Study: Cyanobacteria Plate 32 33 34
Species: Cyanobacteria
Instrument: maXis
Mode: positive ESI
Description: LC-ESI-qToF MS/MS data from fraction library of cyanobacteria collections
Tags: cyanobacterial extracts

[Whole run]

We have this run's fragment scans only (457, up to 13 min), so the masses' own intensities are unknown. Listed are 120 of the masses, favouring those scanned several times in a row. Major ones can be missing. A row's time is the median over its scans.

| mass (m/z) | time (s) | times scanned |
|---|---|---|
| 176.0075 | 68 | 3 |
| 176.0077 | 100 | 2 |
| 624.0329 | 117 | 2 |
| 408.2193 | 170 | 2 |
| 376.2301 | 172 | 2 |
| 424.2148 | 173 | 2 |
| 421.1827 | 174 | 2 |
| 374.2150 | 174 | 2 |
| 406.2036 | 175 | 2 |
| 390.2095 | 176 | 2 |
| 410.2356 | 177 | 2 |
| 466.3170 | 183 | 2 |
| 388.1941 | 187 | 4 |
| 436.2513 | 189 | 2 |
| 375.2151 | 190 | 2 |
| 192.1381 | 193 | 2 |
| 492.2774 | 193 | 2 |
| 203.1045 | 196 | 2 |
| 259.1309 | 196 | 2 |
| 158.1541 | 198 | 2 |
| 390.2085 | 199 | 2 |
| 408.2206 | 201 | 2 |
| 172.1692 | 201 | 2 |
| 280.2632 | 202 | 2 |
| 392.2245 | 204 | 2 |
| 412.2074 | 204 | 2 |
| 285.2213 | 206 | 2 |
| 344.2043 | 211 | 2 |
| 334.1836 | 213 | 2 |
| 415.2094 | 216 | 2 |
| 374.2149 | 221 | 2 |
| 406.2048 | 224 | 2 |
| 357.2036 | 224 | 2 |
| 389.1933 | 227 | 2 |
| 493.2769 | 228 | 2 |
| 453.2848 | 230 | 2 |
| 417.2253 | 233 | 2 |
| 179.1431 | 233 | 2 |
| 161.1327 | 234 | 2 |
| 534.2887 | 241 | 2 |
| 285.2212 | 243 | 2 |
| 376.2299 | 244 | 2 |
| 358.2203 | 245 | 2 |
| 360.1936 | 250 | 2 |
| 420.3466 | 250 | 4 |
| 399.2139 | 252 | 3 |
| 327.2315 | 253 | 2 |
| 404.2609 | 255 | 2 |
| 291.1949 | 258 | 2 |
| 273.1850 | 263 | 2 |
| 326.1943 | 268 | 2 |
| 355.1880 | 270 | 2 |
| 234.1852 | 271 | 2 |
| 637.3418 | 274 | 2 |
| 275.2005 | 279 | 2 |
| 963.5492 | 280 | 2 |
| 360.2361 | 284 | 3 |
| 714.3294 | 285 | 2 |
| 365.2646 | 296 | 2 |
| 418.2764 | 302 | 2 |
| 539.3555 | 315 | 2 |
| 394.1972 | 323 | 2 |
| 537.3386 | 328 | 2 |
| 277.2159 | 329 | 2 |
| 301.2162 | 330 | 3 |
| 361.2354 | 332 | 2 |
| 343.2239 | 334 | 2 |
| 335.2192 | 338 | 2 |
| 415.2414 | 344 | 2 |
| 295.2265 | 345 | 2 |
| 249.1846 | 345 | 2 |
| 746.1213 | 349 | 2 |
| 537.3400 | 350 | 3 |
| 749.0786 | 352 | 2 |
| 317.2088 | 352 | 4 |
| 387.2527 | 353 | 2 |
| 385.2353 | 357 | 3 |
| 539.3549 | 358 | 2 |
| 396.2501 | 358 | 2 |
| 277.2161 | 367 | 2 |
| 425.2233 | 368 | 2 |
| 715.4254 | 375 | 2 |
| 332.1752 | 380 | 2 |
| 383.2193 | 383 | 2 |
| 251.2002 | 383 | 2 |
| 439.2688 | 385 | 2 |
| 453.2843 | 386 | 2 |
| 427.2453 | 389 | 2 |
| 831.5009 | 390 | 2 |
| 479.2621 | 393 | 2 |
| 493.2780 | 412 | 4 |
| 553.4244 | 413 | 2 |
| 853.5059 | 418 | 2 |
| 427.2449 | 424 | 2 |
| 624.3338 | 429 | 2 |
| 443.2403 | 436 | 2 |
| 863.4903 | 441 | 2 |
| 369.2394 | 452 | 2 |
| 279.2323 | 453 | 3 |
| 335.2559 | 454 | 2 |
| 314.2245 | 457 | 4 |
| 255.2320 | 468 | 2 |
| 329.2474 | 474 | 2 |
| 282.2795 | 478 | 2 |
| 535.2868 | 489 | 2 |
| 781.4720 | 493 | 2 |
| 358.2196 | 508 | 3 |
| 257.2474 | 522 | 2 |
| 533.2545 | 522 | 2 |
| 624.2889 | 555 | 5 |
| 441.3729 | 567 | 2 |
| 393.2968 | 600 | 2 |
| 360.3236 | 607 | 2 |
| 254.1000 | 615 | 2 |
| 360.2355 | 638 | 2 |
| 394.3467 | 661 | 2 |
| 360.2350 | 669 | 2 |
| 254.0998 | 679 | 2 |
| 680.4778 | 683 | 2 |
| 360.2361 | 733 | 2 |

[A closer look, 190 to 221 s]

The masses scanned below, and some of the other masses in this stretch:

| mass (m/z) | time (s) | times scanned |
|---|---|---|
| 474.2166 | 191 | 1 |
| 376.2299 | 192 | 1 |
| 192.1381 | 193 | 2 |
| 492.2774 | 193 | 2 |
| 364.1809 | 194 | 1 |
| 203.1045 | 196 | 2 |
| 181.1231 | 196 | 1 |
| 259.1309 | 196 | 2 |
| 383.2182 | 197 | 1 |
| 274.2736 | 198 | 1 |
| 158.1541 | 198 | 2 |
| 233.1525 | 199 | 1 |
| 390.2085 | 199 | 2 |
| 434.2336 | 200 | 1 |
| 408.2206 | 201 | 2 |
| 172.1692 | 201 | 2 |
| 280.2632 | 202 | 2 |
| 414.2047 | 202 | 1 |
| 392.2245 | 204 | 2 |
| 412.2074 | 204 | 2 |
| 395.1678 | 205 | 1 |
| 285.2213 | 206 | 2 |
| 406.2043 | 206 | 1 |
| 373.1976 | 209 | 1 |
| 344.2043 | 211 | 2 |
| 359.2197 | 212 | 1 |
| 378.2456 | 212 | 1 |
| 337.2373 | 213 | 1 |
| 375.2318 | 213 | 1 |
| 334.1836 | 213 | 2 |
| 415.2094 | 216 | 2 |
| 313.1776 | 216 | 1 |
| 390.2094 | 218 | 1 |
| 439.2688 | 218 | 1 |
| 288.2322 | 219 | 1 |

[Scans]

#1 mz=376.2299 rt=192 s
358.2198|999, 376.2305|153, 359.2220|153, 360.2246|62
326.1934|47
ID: Ranked ion formulas (unconfirmed): C22H34NO2S+ 0.31. Precursor loses H2O to 358.2198.

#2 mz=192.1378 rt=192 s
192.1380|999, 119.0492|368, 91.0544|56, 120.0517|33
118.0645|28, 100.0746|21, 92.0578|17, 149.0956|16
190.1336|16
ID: Composition C12H18NO+; not identified further. Class: Benzene and substituted derivatives.
Fragment ions:
  149.0956 = C10H13O+
  119.0492 = C8H7O+
  118.0645 = C8H8N+
  100.0746 = C5H10NO+
  91.0544 = C7H7+

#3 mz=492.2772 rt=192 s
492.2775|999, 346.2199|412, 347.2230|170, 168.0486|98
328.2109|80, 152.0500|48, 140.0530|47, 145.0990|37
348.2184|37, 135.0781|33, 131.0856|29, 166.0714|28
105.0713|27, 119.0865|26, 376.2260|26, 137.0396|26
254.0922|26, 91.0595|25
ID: Best ion formula, uncertain: C27H42NO5S+.
Fragment ions:
  492.2775 = C27H42NO5S+ (precursor)
  376.2260 = C25H30NO2+
  346.2199 = C21H32NOS+
  168.0486 = C8H10NOS+
  166.0714 = C5H12NO5+
  140.0530 = C7H10NS+
  131.0856 = C10H11+
  119.0865 = C9H11+

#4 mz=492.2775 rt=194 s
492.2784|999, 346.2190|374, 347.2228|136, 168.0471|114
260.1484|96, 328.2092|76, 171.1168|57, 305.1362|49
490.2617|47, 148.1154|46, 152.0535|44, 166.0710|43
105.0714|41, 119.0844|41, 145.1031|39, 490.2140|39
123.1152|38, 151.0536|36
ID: Best ion formula, uncertain: C27H42NO5S+. This scan alone may not settle the call.
Fragment ions:
  492.2784 = C27H42NO5S+ (precursor)
  346.2190 = C21H32NOS+
  328.2092 = C21H30NS+
  305.1362 = C17H21O5+
  171.1168 = C13H15+
  168.0471 = C8H10NOS+
  166.0710 = C5H12NO5+
  152.0535 = C8H10NS+
  151.0536 = C12H7+
  148.1154 = C7H18NS+
  119.0844 = C9H11+

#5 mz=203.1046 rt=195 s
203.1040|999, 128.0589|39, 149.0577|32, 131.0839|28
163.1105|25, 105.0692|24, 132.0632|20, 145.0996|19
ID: Best ion formula, uncertain: C11H16NaO2+.
Fragment ions:
  203.1040 = C11H16NaO2+ (precursor)
  149.0577 = C7H10NaO2+
  105.0692 = C8H9+

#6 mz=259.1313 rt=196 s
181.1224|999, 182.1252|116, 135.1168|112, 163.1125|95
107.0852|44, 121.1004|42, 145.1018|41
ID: By mass alone: 163.1125 C11H15O+, 135.1168 C10H15+.

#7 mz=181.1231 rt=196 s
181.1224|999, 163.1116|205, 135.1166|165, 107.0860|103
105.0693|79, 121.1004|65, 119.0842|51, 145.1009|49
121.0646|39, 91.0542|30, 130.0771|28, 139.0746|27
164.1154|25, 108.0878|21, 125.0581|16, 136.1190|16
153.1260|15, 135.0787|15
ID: Likely Dihydroactinidiolide, CC1(C)CCCC2(C)OC(=O)C=C12 (C11H16O2, [M+H]+).
Ranked candidates for C11H16O2 [M+H]+:
  Dihydroactinidiolide, CC1(C)CCCC2(C)OC(=O)C=C12, p=74%
  3,6,6-trimethyl-4,5,7,7a-tetrahydro-1-benzofuran-2-one, CC1=C2CCC(C)(C)CC2OC1=O, p=6%
  3,4-dimethyl-1-oxaspiro[4.5]dec-3-en-2-one, CC1=C(C)C2(CCCCC2)OC1=O, p=5%
  not listed, p=15%
Fragment ions:
  181.1224 = C11H17O2+ (precursor)
  163.1116 = C11H15O+
  145.1009 = C11H13+
  139.0746 = C8H11O2+
  135.1166 = C10H15+
  130.0771 = C10H10+•
  121.1004 = C9H13+
  121.0646 = C8H9O+
  107.0860 = C8H11+
  105.0693 = C8H9+
  91.0542 = C7H7+

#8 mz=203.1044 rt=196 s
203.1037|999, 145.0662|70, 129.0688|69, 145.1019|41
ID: Appears at about the same time as scan 7, and together they fit one molecule, C11H16O2, as [M+H]+ there and [M+Na]+ here. So this ion is probably C11H16NaO2+.
Fragment ions:
  203.1037 = C11H16NaO2+ (precursor)
  145.1019 = C11H13+
  129.0688 = C10H9+

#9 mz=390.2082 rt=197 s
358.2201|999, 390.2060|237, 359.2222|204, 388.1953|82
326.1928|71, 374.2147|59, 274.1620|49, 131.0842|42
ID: Best ion formula, uncertain: C22H32NO3S+. Another ion of the same compound would help confirm this.

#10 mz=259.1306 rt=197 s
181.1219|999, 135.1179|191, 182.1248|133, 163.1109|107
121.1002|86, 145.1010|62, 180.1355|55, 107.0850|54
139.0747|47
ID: By mass alone: 145.1010 C11H13+, 107.0850 C8H11+.

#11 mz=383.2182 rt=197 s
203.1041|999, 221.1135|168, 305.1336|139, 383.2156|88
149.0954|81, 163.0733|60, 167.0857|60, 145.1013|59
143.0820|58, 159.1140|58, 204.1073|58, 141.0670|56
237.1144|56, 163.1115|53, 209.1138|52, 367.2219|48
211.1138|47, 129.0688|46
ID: Elutes with scan 7, and together they fit one molecule, C11H16O2, as [M+H]+ there and [2M+Na]+ here. So this ion is probably C22H32NaO4+.
Fragment ions:
  383.2156 = C22H32NaO4+ (precursor)
  221.1135 = C11H18NaO3+
  209.1138 = C10H18NaO3+
  203.1041 = C11H16NaO2+
  167.0857 = C13H11+
  163.1115 = C11H15O+
  163.0733 = C8H12NaO2+
  149.0954 = C10H13O+
  145.1013 = C11H13+
  129.0688 = C10H9+

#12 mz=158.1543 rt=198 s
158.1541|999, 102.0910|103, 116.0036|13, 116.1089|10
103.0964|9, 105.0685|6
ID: Likely formula C9H19NO ([M+H]+, ion C9H20NO+). This scan alone may not settle the call.
Fragment ions:
  158.1541 = C9H20NO+ (precursor)
  102.0910 = C5H12NO+

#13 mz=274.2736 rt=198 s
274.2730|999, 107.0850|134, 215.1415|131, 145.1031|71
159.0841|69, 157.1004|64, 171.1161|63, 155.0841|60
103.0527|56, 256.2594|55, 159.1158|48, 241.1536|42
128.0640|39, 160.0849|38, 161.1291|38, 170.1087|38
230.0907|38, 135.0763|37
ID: Composition C16H36NO2+; not identified further. This scan alone may not settle the call.

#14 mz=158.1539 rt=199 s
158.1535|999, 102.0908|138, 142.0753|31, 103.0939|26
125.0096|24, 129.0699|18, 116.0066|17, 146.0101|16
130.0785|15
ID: Composition C9H20NO+; not identified further. This scan alone may not settle the call.

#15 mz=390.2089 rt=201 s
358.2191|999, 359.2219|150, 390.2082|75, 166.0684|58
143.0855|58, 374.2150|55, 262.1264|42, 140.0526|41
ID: Best ion formula, uncertain: C22H32NO3S+. Another ion of the same compound would help confirm this.

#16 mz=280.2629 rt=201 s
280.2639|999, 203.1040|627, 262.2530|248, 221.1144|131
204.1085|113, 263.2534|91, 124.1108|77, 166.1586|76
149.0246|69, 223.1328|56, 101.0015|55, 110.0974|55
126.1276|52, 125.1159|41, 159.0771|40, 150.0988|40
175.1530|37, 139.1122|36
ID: Best ion formula, uncertain: C18H34NO+.

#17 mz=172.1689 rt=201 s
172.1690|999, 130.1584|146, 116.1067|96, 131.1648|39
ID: Likely formula C10H21NO ([M+H]+, ion C10H22NO+). Class: Carboxylic acids and derivatives.
Ranked candidates for C10H21NO [M+H]+:
  N,N-Dibutylacetamide, CCCCN(CCCC)C(C)=O, p=38%
  not listed, p=62%
Fragment ions:
  172.1690 = C10H22NO+ (precursor)
  130.1584 = C8H20N+
  116.1067 = C6H14NO+

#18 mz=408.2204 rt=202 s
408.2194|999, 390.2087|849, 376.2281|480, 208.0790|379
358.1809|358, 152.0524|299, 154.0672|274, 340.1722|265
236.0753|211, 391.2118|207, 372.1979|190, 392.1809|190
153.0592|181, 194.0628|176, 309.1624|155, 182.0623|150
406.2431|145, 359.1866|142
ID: Composition C22H34NO4S+; not identified further.
Fragment ions:
  408.2194 = C22H34NO4S+ (precursor)
  390.2087 = C22H32NO3S+
  372.1979 = C22H30NO2S+
  358.1809 = C21H28NO2S+
  340.1722 = C21H26NOS+
  236.0753 = C12H14NO2S+
  208.0790 = C11H14NOS+
  194.0628 = C10H12NOS+
  182.0623 = C9H12NOS+
  152.0524 = C8H10NS+

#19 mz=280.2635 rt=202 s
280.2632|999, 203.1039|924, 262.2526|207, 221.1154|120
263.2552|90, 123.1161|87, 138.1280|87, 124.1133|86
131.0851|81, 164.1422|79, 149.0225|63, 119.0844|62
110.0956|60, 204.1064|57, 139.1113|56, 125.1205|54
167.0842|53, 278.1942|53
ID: Likely formula C18H33NO ([M+H]+, ion C18H34NO+).

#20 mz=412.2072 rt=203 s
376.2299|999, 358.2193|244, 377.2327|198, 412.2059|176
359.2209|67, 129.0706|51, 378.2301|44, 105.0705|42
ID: Precursor loses HCl to 376.2299. By mass alone: 129.0706 C10H9+.

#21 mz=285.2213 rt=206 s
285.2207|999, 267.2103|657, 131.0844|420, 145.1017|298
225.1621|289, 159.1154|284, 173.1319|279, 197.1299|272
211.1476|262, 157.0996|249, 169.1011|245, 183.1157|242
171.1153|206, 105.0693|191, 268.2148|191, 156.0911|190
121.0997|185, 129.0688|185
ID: Composition C20H29O+; not identified further.
Fragment ions:
  285.2207 = C20H29O+ (precursor)
  267.2103 = C20H27+
  225.1621 = C17H21+
  211.1476 = C16H19+
  183.1157 = C14H15+
  173.1319 = C13H17+
  169.1011 = C13H13+
  145.1017 = C11H13+
  131.0844 = C10H11+
  129.0688 = C10H9+
  105.0693 = C8H9+

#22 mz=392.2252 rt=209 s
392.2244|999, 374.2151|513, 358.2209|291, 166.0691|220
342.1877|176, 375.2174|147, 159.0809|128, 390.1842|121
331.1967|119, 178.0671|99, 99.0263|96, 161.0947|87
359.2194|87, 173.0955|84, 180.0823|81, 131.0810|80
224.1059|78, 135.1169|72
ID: Precursor loses H2O to 374.2151. By mass alone: 135.1169 C10H15+, 131.0810 C5H11N2O2+.

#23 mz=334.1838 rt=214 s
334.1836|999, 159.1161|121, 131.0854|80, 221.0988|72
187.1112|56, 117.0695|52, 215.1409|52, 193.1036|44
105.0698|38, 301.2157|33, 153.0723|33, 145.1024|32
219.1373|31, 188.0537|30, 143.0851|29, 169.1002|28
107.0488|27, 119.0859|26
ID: Best ion formula, uncertain: C19H28NO2S+.
Fragment ions:
  334.1836 = C19H28NO2S+ (precursor)
  221.0988 = C13H17OS+
  219.1373 = C14H19O2+
  193.1036 = C12H17S+
  188.0537 = C11H10NS+
  187.1112 = C13H15O+
  169.1002 = C13H13+
  159.1161 = C12H15+
  153.0723 = C9H13S+
  143.0851 = C11H11+
  131.0854 = C10H11+
  119.0859 = C9H11+
  117.0695 = C9H9+
  107.0488 = C7H7O+
  105.0698 = C8H9+

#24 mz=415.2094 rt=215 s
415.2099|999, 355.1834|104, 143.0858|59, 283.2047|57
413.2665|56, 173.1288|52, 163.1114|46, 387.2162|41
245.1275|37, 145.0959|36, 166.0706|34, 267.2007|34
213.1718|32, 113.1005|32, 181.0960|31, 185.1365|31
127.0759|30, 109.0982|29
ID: Best ion formula, uncertain: C22H32NaO6+.

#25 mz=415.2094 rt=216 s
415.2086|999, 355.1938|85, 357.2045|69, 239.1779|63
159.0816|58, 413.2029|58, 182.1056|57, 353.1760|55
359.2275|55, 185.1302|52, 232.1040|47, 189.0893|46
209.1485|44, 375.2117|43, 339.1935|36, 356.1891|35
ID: Best ion formula, uncertain: C22H32NaO6+.

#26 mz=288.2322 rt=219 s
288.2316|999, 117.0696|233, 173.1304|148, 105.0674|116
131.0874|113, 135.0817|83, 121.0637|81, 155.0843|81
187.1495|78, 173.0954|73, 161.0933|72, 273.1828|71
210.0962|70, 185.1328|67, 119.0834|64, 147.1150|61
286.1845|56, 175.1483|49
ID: Best ion formula, uncertain: C19H30NO+.

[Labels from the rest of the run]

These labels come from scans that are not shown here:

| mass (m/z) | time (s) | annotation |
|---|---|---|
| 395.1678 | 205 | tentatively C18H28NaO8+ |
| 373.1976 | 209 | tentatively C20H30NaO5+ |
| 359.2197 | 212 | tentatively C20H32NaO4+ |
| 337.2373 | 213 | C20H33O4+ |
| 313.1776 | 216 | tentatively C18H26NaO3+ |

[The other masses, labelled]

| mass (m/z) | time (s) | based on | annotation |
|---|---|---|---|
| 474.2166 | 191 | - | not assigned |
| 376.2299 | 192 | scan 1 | not assigned |
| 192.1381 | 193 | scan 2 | C12H18NO+ |
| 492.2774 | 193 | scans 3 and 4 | tentatively C27H42NO5S+ |
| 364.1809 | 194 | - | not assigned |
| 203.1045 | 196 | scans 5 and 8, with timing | probably [M+Na]+ of the molecule that gives 181.1231 (likely Dihydroactinidiolide) |
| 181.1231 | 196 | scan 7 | likely Dihydroactinidiolide, C11H16O2 [M+H]+ |
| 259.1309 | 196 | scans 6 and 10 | not assigned |
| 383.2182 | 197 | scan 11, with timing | probably [2M+Na]+ of the molecule that gives 181.1231 (likely Dihydroactinidiolide) |
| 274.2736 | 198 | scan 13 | probably C16H36NO2+ |
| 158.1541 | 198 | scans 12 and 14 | probably C9H19NO [M+H]+ |
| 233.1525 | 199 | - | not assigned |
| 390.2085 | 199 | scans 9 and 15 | tentatively C22H32NO3S+ |
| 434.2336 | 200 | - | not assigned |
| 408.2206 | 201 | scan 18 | C22H34NO4S+ |
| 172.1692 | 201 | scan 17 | probably C10H21NO [M+H]+ |
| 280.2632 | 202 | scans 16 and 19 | probably C18H33NO [M+H]+ |
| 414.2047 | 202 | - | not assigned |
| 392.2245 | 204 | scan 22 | not assigned |
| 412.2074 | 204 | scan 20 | not assigned |
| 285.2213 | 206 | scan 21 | C20H29O+ |
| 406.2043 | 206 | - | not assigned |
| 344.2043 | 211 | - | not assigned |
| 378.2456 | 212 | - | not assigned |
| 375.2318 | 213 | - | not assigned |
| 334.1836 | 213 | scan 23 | tentatively C19H28NO2S+ |
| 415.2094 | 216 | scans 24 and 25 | tentatively C22H32NaO6+ |
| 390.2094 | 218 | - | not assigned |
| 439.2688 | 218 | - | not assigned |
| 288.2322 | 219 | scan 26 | tentatively C19H30NO+ |

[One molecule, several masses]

- At 196 s, 3 masses probably come from one molecule, likely Dihydroactinidiolide (C11H16O2): 181.1231 [M+H]+, 203.1045 [M+Na]+ and 383.2182 [2M+Na]+.